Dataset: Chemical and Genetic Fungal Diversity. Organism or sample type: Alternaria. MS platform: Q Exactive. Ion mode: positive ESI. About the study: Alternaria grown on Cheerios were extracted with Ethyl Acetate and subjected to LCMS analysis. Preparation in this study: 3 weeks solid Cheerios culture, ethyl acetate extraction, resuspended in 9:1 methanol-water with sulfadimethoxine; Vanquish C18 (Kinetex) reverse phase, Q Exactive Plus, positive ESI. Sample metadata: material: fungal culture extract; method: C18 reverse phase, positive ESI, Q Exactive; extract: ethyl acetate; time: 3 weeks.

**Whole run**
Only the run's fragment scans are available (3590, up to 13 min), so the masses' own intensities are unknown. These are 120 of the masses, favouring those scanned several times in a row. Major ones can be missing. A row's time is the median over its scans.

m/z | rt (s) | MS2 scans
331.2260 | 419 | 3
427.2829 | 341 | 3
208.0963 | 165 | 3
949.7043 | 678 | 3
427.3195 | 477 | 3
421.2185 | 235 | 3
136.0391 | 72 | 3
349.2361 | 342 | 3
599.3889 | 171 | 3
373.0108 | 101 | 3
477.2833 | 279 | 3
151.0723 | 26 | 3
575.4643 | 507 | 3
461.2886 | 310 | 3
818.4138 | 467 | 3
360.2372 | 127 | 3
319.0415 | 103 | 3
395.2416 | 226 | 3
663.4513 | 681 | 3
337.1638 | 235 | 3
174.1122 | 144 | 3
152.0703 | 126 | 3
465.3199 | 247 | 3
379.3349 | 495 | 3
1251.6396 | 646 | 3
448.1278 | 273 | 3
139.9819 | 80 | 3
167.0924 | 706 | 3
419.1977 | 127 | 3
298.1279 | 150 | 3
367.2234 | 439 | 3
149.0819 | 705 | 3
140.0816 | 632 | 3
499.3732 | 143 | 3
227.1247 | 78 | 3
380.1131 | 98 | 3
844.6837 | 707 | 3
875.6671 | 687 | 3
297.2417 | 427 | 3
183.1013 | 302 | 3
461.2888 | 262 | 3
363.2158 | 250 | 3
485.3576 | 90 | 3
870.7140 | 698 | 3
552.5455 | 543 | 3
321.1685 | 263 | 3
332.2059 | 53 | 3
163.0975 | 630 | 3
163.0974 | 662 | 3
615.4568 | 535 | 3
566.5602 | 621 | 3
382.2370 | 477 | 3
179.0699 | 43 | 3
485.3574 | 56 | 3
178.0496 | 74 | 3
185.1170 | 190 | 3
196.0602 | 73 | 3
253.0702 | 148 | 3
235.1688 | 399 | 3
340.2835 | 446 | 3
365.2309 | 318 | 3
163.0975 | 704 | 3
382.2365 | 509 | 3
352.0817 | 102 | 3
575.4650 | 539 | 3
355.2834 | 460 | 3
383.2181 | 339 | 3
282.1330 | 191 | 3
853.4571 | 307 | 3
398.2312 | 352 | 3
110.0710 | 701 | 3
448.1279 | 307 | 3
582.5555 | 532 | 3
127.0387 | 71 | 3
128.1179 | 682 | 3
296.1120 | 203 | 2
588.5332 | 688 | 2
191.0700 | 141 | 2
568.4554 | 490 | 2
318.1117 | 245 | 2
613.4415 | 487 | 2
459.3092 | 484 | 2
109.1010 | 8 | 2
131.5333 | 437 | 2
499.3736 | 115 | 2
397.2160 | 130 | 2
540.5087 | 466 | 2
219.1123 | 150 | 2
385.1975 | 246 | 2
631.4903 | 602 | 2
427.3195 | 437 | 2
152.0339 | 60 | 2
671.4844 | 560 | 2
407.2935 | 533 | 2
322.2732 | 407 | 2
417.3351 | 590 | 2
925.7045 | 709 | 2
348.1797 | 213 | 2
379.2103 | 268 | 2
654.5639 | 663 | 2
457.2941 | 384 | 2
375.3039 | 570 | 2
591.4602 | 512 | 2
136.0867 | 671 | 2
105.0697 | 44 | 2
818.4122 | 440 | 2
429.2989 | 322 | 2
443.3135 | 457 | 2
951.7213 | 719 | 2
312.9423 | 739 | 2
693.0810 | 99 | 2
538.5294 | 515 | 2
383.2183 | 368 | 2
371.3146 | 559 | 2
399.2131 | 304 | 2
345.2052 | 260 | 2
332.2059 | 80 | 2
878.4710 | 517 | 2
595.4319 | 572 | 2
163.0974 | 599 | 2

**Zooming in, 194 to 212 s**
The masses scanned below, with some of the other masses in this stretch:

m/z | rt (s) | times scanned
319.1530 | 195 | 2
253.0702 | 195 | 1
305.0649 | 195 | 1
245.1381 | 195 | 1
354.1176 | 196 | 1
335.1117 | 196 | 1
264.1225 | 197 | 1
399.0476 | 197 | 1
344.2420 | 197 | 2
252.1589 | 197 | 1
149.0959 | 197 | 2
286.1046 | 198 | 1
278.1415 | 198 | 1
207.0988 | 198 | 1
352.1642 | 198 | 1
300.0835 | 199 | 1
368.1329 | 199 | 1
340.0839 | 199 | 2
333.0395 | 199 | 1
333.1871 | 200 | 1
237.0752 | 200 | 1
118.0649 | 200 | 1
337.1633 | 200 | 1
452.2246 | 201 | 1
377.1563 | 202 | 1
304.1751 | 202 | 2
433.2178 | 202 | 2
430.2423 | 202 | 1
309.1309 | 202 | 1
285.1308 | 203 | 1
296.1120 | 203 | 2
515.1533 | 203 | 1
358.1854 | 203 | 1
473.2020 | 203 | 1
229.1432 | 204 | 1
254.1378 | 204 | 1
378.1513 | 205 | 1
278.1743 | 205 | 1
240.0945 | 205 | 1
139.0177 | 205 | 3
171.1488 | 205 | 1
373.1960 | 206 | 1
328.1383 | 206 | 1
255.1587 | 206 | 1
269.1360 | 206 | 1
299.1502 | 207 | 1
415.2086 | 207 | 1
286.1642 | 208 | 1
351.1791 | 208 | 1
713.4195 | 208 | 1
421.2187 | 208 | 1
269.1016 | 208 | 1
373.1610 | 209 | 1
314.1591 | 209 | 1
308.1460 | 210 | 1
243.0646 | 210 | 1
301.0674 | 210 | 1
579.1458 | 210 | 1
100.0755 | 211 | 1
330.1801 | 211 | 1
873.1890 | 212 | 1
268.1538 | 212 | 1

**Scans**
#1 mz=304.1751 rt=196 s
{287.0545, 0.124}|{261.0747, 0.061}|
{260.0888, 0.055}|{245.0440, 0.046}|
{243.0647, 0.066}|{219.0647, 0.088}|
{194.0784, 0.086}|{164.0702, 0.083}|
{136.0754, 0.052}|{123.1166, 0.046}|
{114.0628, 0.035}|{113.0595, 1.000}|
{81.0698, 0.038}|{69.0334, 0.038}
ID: Tentatively C=C(C)C(=O)OCCOCCOCCOC(=O)C(=C)C (C14H22O6, [M+NH4]+). Estimated probability 0.60.
Assigned peaks: 113.0595 C6H9O2+; 123.1166 C9H15+; 164.0702 C9H10NO2+
Ranked candidates for C14H22O6 [M+NH4]+: C=C(C)C(=O)OCCOCCOCCOC(=O)C(=C)C, p=60%; other, p=40%

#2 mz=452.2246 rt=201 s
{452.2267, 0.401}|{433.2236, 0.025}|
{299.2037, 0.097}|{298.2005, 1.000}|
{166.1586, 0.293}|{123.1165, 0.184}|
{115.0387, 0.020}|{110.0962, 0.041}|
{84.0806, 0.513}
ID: Tentatively COC(=O)CCC(=O)OCCN1C(C)(C)CC(OC(=O)CCC(=O)OC)CC1(C)C (C21H35NO8, [M+Na]+). Estimated probability 0.52.
Assigned peaks: 84.0806 C5H10N+; 110.0962 C7H12N+; 123.1165 C9H15+; 166.1586 C11H20N+; 298.2005 C16H28NO4+; 452.2267 C21H35NNaO8+ precursor
Ranked candidates for C21H35NO8 [M+Na]+: COC(=O)CCC(=O)OCCN1C(C)(C)CC(OC(=O)CCC(=O)OC)CC1(C)C, p=52%; other, p=48%

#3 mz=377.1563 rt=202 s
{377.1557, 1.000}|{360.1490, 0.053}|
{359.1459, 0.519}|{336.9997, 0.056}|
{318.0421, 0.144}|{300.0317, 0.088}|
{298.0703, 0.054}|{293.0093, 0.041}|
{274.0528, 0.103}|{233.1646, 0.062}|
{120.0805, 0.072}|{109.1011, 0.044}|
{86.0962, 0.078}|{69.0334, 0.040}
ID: Losses from the precursor: H2O to 359.1459. Fragments with one fitting formula: 120.0805 C8H10N+, 109.1011 C8H13+, 86.0962 C5H12N+, 69.0334 C4H5O+. Often a marker: 86.0962 (leucine or isoleucine immonium); isomers are possible.

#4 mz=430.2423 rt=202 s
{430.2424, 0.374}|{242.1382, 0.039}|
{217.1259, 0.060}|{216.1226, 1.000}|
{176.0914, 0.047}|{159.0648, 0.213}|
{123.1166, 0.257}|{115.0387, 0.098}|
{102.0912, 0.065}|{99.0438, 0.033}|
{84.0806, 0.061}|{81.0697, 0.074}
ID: Comes out with scan 2, and the two masses fit one molecule, C21H35NO8, as [M+Na]+ there and [M+H]+ here. Likely COC(=O)CCC(=O)OCCN1C(C)(C)CC(OC(=O)CCC(=O)OC)CC1(C)C (C21H35NO8, [M+H]+). Estimated probability 0.78. Likely class: Carboxylic acids and derivatives.
Assigned peaks: 81.0697 C6H9+; 84.0806 C5H10N+ tetrahydropyridinium (piperidine type); 102.0912 C5H12NO+; 115.0387 C5H7O3+ from *C(=O)CCC(=O)OC; 123.1166 C9H15+; 159.0648 C7H11O4+ from *CCOC(=O)CCC(=O)OC; 176.0914 C7H14NO4+; 216.1226 C10H18NO4+; 430.2424 C21H36NO8+ precursor
Ranked candidates for C21H35NO8 [M+H]+: COC(=O)CCC(=O)OCCN1C(C)(C)CC(OC(=O)CCC(=O)OC)CC1(C)C, p=78%; other, p=22%

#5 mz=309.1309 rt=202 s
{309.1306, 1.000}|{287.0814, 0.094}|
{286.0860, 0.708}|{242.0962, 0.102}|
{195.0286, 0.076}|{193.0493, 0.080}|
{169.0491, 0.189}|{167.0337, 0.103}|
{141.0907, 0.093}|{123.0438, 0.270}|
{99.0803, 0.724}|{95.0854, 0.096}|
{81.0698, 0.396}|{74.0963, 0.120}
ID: Ion formula probably C14H22NaO6+. A better scan would help confirm this. Estimated probability 0.59.
Assigned peaks: 81.0698 C6H9+; 95.0854 C7H11+; 99.0803 C6H11O+; 123.0438 C7H7O2+; 141.0907 C8H13O2+; 167.0337 C8H7O4+; 169.0491 C8H9O4+; 309.1306 C14H22NaO6+ precursor

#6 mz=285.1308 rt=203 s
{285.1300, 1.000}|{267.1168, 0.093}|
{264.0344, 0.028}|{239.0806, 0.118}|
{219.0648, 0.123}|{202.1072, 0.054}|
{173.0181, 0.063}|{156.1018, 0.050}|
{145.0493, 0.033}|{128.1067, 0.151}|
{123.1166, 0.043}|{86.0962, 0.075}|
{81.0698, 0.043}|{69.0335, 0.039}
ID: Fragments with one fitting formula: 156.1018 C8H14NO2+, 145.0493 C6H9O4+, 128.1067 C7H14NO+, 123.1166 C9H15+, 86.0962 C5H12N+, 81.0698 C6H9+, 69.0335 C4H5O+. Often a marker: 86.0962 (leucine or isoleucine immonium); isomers are possible.

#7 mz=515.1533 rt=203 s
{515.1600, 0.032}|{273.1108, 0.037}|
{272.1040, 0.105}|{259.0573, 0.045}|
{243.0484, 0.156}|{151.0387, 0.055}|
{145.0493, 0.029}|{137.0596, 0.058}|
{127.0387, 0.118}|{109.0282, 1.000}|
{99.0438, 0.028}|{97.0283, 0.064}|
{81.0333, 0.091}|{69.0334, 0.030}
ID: Fragments with one fitting formula: 137.0596 C8H9O2+, 127.0387 C6H7O3+, 109.0282 C6H5O2+, 97.0283 C5H5O2+, 81.0333 C5H5O+.

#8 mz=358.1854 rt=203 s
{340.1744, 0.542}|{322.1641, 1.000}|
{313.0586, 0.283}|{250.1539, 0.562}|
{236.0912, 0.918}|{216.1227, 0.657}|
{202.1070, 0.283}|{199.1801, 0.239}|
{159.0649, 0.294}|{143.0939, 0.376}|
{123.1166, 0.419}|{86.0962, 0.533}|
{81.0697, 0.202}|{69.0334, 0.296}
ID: Ion formula probably C17H28NO7+. Estimated probability 0.79.
Assigned peaks: 69.0334 C4H5O+; 81.0697 C6H9+; 86.0962 C5H12N+; 123.1166 C9H15+; 159.0649 C7H11O4+; 202.1070 C9H16NO4+; 216.1227 C10H18NO4+; 322.1641 C17H24NO5+; 340.1744 C17H26NO6+

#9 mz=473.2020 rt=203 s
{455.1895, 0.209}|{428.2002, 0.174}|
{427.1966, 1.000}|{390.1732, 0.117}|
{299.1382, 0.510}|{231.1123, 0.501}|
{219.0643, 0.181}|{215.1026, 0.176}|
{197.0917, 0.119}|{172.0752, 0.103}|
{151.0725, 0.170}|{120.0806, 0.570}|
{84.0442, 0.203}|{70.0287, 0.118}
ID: Likely formula C23H28N4O7 ([M+H]+, ion C23H29N4O7+). Estimated probability 0.75.
Assigned peaks: 70.0287 C3H4NO+; 84.0442 C4H6NO+; 120.0806 C8H10N+; 172.0752 C11H10NO+; 197.0917 C9H13N2O3+; 215.1026 C9H15N2O4+; 219.0643 C12H11O4+; 231.1123 C13H15N2O2+; 299.1382 C17H19N2O3+; 427.1966 C22H27N4O5+

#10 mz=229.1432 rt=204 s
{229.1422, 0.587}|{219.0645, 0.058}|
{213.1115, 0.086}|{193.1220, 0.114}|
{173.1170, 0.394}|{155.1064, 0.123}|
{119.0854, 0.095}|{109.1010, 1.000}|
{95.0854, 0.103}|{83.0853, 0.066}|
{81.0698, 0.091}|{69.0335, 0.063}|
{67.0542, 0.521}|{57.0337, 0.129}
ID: Likely formula C12H20O4 ([M+H]+, ion C12H21O4+). Estimated probability 0.93.
Assigned peaks: 57.0337 C3H5O+; 67.0542 C5H7+; 69.0335 C4H5O+; 81.0698 C6H9+; 83.0853 C6H11+; 95.0854 C7H11+; 109.1010 C8H13+; 119.0854 C9H11+; 155.1064 C9H15O2+; 173.1170 C9H17O3+; 193.1220 C12H17O2+; 213.1115 C11H17O4+; 229.1422 C12H21O4+ precursor

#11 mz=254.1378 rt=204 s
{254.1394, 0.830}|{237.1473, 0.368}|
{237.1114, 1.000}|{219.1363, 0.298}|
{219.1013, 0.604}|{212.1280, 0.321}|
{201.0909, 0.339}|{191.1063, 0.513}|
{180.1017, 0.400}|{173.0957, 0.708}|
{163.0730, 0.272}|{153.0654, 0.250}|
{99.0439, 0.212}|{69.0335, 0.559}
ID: Composition C13H20NO4+; not identified further. Estimated probability 1.00.
Assigned peaks: 69.0335 C4H5O+; 99.0439 C5H7O2+; 173.0957 C12H13O+; 180.1017 C10H14NO2+; 191.1063 C12H15O2+; 201.0909 C13H13O2+; 212.1280 C11H18NO3+; 219.1013 C13H15O3+; 237.1114 C13H17O4+; 254.1394 C13H20NO4+ precursor

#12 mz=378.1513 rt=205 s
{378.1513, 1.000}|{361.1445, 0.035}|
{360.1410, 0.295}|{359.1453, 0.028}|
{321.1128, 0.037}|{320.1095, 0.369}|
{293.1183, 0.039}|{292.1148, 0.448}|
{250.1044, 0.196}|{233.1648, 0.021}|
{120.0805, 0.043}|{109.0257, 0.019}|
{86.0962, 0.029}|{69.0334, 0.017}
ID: Likely formula C17H25NO7 ([M+Na]+, ion C17H25NNaO7+). Estimated probability 0.85.
Assigned peaks: 86.0962 C5H12N+; 109.0257 C4H6NaO2+; 120.0805 C8H10N+; 250.1044 C11H17NNaO4+; 292.1148 C13H19NNaO5+; 320.1095 C14H19NNaO6+; 360.1410 C17H23NNaO6+; 378.1513 C17H25NNaO7+ precursor

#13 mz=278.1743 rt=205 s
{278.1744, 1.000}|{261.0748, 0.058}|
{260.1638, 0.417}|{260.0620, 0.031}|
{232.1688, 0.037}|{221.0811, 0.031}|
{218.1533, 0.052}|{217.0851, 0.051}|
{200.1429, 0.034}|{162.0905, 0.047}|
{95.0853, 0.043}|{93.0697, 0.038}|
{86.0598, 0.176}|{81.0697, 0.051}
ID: Likely formula C16H23NO3 ([M+H]+, ion C16H24NO3+). Estimated probability 0.74.
Assigned peaks: 81.0697 C6H9+; 86.0598 C4H8NO+; 93.0697 C7H9+; 95.0853 C7H11+; 162.0905 C10H12NO+; 200.1429 C14H18N+; 218.1533 C14H20NO+; 232.1688 C15H22NO+; 260.1638 C16H22NO2+; 278.1744 C16H24NO3+ precursor

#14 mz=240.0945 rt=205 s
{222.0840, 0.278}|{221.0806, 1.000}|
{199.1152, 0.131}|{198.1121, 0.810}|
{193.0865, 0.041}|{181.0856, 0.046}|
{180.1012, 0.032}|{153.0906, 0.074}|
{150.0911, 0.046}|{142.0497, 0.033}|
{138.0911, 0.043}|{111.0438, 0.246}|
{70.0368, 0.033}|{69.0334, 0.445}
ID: Likely formula C12H14O5 ([M+H]+, ion C12H15O5+). The selected precursor is its M+1 isotope peak. Estimated probability 0.91.

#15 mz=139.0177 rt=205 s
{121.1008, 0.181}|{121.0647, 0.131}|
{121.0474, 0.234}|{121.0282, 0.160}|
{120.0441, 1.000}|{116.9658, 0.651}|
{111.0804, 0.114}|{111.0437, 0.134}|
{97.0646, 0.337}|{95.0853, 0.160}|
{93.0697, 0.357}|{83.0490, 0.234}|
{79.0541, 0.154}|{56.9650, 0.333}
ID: Not annotated.

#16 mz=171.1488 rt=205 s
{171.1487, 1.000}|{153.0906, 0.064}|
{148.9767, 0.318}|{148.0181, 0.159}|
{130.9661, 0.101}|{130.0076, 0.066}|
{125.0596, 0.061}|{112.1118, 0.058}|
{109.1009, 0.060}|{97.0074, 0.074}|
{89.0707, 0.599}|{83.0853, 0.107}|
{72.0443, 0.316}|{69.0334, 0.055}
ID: [M+H]+ of C9H18N2O; a weak lead is 3-Cyclohexyl-1,1-dimethylurea, CN(C)C(=O)NC1CCCCC1 or something close to it. Estimated probability 0.56.
Assigned peaks: 69.0334 C4H5O+; 72.0443 C3H6NO+; 83.0853 C6H11+; 89.0707 C3H9N2O+; 109.1009 C8H13+; 112.1118 C7H14N+; 171.1487 C9H19N2O+ precursor
Ranked candidates for C9H18N2O [M+H]+: 3-Cyclohexyl-1,1-dimethylurea, CN(C)C(=O)NC1CCCCC1, p=48%; other, p=52%

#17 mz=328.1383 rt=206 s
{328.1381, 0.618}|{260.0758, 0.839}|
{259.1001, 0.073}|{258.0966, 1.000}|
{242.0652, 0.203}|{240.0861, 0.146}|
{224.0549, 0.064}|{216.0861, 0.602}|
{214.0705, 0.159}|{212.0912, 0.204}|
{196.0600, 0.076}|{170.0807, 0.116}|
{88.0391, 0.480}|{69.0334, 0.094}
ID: Composition C15H22NO7+; not identified further. Estimated probability 0.99.
Assigned peaks: 69.0334 C4H5O+; 88.0391 C3H6NO2+; 170.0807 C8H12NO3+; 196.0600 C9H10NO4+; 212.0912 C10H14NO4+; 214.0705 C9H12NO5+; 216.0861 C9H14NO5+; 224.0549 C10H10NO5+; 240.0861 C11H14NO5+; 242.0652 C10H12NO6+; 258.0966 C11H16NO6+; 260.0758 C10H14NO7+; 328.1381 C15H22NO7+ precursor

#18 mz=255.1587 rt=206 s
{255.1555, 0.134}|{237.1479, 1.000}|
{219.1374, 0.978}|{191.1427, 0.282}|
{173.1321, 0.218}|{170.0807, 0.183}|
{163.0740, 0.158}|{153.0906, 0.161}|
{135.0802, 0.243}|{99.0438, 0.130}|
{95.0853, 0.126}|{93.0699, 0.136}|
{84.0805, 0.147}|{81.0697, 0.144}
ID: Level 4: C14H23O4+.
Assigned peaks: 81.0697 C6H9+; 93.0699 C7H9+; 95.0853 C7H11+; 99.0438 C5H7O2+; 135.0802 C9H11O+; 153.0906 C9H13O2+; 173.1321 C13H17+; 191.1427 C13H19O+; 219.1374 C14H19O2+; 237.1479 C14H21O3+

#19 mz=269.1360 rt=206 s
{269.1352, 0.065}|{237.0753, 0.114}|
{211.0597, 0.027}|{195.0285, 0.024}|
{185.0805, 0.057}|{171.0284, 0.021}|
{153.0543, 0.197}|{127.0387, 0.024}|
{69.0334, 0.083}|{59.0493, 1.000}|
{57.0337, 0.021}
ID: Likely formula C12H22O5 ([M+Na]+, ion C12H22NaO5+). This ion alone may not settle the call. Estimated probability 0.72.
Assigned peaks: 59.0493 C3H7O+; 69.0334 C4H5O+; 185.0805 C9H13O4+; 269.1352 C12H22NaO5+ precursor

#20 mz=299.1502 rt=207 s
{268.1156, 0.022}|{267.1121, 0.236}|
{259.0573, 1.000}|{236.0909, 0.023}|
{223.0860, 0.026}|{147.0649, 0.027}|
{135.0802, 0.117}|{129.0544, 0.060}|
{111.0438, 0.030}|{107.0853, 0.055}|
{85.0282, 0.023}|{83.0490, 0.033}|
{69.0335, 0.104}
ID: Fragments with one fitting formula: 135.0802 C9H11O+, 129.0544 C6H9O3+, 107.0853 C8H11+, 69.0335 C4H5O+.

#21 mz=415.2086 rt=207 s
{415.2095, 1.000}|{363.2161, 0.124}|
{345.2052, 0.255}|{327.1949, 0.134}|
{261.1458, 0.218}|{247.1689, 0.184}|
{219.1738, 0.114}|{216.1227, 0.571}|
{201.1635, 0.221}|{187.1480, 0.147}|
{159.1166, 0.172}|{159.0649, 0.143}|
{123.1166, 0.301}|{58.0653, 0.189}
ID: Ion formula probably C22H32NaO6+. A better scan would help confirm this. Estimated probability 0.72.
Assigned peaks: 123.1166 C9H15+; 159.0649 C7H11O4+; 159.1166 C12H15+; 187.1480 C14H19+; 201.1635 C15H21+; 219.1738 C15H23O+; 247.1689 C16H23O2+; 261.1458 C14H22NaO3+; 327.1949 C21H27O3+; 345.2052 C21H29O4+; 363.2161 C21H31O5+; 415.2095 C22H32NaO6+ precursor

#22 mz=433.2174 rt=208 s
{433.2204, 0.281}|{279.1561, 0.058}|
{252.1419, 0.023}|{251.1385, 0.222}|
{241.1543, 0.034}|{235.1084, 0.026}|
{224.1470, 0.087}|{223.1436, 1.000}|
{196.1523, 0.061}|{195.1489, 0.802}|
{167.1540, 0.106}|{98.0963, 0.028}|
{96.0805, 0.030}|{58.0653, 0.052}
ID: Formula candidates: C20H37N2O4S2+ 0.16. Fragments with one fitting formula: 167.1540 C10H19N2+, 58.0653 C3H8N+.

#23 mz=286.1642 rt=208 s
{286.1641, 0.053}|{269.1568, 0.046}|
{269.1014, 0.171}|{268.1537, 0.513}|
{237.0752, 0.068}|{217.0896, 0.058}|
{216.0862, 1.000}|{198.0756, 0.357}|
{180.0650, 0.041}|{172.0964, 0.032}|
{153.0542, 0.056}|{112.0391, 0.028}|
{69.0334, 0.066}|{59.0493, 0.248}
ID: Likely formula C14H23NO5 ([M+H]+, ion C14H24NO5+). Estimated probability 0.98.
Assigned peaks: 59.0493 C3H7O+; 69.0334 C4H5O+; 153.0542 C8H9O3+; 198.0756 C9H12NO4+; 216.0862 C9H14NO5+; 268.1537 C14H22NO4+; 286.1641 C14H24NO5+ precursor

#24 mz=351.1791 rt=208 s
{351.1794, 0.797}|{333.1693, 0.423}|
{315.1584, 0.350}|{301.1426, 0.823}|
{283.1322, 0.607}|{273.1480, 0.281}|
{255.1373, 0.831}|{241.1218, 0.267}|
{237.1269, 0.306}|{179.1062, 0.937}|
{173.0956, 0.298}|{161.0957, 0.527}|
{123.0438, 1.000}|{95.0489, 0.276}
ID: Likely formula C19H26O6 ([M+H]+, ion C19H27O6+). Estimated probability 0.86.
Assigned peaks: 95.0489 C6H7O+; 123.0438 C7H7O2+; 161.0957 C11H13O+; 173.0956 C12H13O+; 179.1062 C11H15O2+; 237.1269 C17H17O+; 241.1218 C16H17O2+; 255.1373 C17H19O2+; 273.1480 C17H21O3+; 283.1322 C18H19O3+; 301.1426 C18H21O4+; 315.1584 C19H23O4+; 333.1693 C19H25O5+; 351.1794 C19H27O6+ precursor

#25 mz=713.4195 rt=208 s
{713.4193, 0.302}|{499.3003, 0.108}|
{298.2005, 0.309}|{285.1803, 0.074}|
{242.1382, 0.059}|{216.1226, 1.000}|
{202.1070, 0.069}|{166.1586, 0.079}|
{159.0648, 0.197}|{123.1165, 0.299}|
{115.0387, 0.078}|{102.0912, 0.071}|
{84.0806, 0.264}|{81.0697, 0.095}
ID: Ion formula probably C36H61N2O12+. Estimated probability 0.67.
Assigned peaks: 81.0697 C6H9+; 84.0806 C5H10N+; 102.0912 C5H12NO+; 115.0387 C5H7O3+; 123.1165 C9H15+; 159.0648 C7H11O4+; 166.1586 C11H20N+; 202.1070 C9H16NO4+; 216.1226 C10H18NO4+; 242.1382 C12H20NO4+; 285.1803 C14H25N2O4+; 298.2005 C16H28NO4+; 499.3003 C25H43N2O8+; 713.4193 C36H61N2O12+ precursor

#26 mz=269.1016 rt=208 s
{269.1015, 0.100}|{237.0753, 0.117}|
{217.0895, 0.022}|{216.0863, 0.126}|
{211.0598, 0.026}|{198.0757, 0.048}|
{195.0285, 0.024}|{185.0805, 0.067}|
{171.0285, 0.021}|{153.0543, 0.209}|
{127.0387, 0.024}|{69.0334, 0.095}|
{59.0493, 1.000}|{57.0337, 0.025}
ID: Likely formula C13H16O6 ([M+H]+, ion C13H17O6+). Estimated probability 0.90.
Assigned peaks: 59.0493 C3H7O+; 69.0334 C4H5O+; 153.0543 C8H9O3+; 185.0805 C9H13O4+; 237.0753 C12H13O5+; 269.1015 C13H17O6+ precursor

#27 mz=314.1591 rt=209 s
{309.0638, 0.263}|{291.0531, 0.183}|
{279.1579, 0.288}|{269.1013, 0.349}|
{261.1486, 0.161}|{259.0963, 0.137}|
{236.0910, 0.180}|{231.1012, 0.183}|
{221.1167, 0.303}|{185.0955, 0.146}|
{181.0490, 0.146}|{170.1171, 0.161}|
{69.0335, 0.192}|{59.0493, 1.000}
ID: Likely formula C15H23NO6 ([M+H]+, ion C15H24NO6+). Estimated probability 0.87.
Assigned peaks: 59.0493 C3H7O+; 69.0335 C4H5O+; 170.1171 C9H16NO2+; 181.0490 C9H9O4+; 185.0955 C13H13O+; 221.1167 C13H17O3+; 231.1012 C14H15O3+; 236.0910 C12H14NO4+; 269.1013 C13H17O6+
Ranked candidates for C15H23NO6 [M+H]+: ethyl 2-amino-4,5-bis(2-methoxyethoxy)benzoate, CCOC(=O)c1cc(OCCOC)c(OCCOC)cc1N, p=38%; other, p=62%

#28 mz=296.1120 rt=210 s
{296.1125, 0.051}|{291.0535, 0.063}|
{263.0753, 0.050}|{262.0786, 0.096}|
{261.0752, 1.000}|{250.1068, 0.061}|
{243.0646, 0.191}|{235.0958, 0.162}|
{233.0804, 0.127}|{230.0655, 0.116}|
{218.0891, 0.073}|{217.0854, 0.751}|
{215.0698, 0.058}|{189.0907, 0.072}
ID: Composition C14H18NO6+; not identified further. Estimated probability 1.00.
Assigned peaks: 189.0907 C12H13O2+; 215.0698 C13H11O3+; 217.0854 C13H13O3+; 230.0655 C9H12NO6+; 233.0804 C13H13O4+; 235.0958 C13H15O4+; 243.0646 C14H11O4+; 250.1068 C13H16NO4+; 261.0752 C14H13O5+; 296.1125 C14H18NO6+ precursor

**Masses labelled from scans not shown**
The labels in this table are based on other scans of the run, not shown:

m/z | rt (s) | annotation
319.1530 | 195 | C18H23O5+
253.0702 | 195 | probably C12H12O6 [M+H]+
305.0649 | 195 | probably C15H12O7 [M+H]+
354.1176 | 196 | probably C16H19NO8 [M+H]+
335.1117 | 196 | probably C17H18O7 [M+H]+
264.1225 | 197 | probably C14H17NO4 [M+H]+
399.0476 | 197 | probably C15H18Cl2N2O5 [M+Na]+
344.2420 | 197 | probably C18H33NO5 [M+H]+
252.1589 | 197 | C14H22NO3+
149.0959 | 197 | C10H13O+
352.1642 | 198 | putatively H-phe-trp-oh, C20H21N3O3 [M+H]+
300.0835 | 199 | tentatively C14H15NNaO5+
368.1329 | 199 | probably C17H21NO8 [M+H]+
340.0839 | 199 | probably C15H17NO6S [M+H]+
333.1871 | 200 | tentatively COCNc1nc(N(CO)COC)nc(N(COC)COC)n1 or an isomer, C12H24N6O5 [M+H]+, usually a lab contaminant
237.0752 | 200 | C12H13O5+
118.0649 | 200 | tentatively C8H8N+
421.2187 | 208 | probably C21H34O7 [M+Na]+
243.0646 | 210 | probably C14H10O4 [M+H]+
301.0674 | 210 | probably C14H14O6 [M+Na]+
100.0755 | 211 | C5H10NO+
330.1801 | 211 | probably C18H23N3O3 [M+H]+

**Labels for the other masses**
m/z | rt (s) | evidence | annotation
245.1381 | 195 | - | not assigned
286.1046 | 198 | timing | probably [M+Na]+ of the molecule that gives 264.1225 (C14H17NO4)
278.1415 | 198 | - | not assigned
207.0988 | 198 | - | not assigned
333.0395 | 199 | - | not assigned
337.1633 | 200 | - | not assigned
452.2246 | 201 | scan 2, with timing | probably [M+Na]+ of the molecule that gives 430.2423 (C21H35NO8), usually a lab contaminant
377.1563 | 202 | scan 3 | not assigned
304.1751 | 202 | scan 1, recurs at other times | tentatively C=C(C)C(=O)OCCOCCOCCOC(=O)C(=C)C, C14H22O6 [M+NH4]+, usually a lab contaminant (perhaps background, or a peak's tail)
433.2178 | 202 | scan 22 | not assigned
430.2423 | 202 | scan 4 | likely COC(=O)CCC(=O)OCCN1C(C)(C)CC(OC(=O)CCC(=O)OC)CC1(C)C, C21H35NO8 [M+H]+, usually a lab contaminant
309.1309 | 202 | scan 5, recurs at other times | tentatively C14H22NaO6+ (perhaps background, or a peak's tail)
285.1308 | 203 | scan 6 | not assigned
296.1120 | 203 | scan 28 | C14H18NO6+
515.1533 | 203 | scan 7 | not assigned
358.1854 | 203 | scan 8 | tentatively C17H28NO7+
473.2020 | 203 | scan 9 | probably C23H28N4O7 [M+H]+
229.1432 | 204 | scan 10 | probably C12H20O4 [M+H]+
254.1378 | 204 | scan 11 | C13H20NO4+
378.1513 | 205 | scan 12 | probably C17H25NO7 [M+Na]+
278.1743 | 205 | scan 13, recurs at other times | probably C16H23NO3 [M+H]+ (perhaps background, or a peak's tail)
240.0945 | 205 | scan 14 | perhaps an isotope peak of C12H15O5+
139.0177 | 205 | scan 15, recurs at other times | not assigned (perhaps background, or a peak's tail)
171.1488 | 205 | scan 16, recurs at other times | tentatively 3-Cyclohexyl-1,1-dimethylurea or an isomer, C9H18N2O [M+H]+ (perhaps background, or a peak's tail)
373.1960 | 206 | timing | probably [M+NH4]+ of the molecule that gives 378.1513 (C17H25NO7)
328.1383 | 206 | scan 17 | C15H22NO7+
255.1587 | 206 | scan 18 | C14H23O4+
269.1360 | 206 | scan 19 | probably C12H22O5 [M+Na]+
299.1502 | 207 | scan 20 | not assigned
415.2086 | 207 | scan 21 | tentatively C22H32NaO6+
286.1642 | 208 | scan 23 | probably C14H23NO5 [M+H]+
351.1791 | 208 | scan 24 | probably C19H26O6 [M+H]+
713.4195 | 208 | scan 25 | tentatively C36H61N2O12+
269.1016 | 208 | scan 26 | probably C13H16O6 [M+H]+
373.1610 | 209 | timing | probably [M+Na]+ of the molecule that gives 351.1791 (C19H26O6)
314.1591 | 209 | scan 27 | probably C15H23NO6 [M+H]+
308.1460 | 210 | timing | probably [M+Na]+ of the molecule that gives 286.1642 (C14H23NO5)
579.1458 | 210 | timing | probably [2M+Na]+ of the molecule that gives 301.0674 (C14H14O6)
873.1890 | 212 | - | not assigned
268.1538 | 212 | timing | probably [M+H-H2O]+ of the molecule that gives 286.1642 (C14H23NO5)

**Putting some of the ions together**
- At 197 s, 2 masses probably come from one molecule, C14H17NO4: 264.1225 [M+H]+ and 286.1046 [M+Na]+.
- At 202 s, 2 masses probably come from one molecule, likely COC(=O)CCC(=O)OCCN1C(C)(C)CC(OC(=O)CCC(=O)OC)CC1(C)C (C21H35NO8), usually a lab contaminant: 430.2423 [M+H]+ and 452.2246 [M+Na]+.
- At 205 s, 2 masses probably come from one molecule, C17H25NO7: 378.1513 [M+Na]+ and 373.1960 [M+NH4]+.
- At 208 s, 3 masses probably come from one molecule, C14H23NO5: 286.1642 [M+H]+, 308.1460 [M+Na]+ and 268.1538 [M+H-H2O]+.
- At 208 s, 2 masses probably come from one molecule, C19H26O6: 351.1791 [M+H]+ and 373.1610 [M+Na]+.
- At 210 s, 2 masses probably come from one molecule, C14H14O6: 301.0674 [M+Na]+ and 579.1458 [2M+Na]+.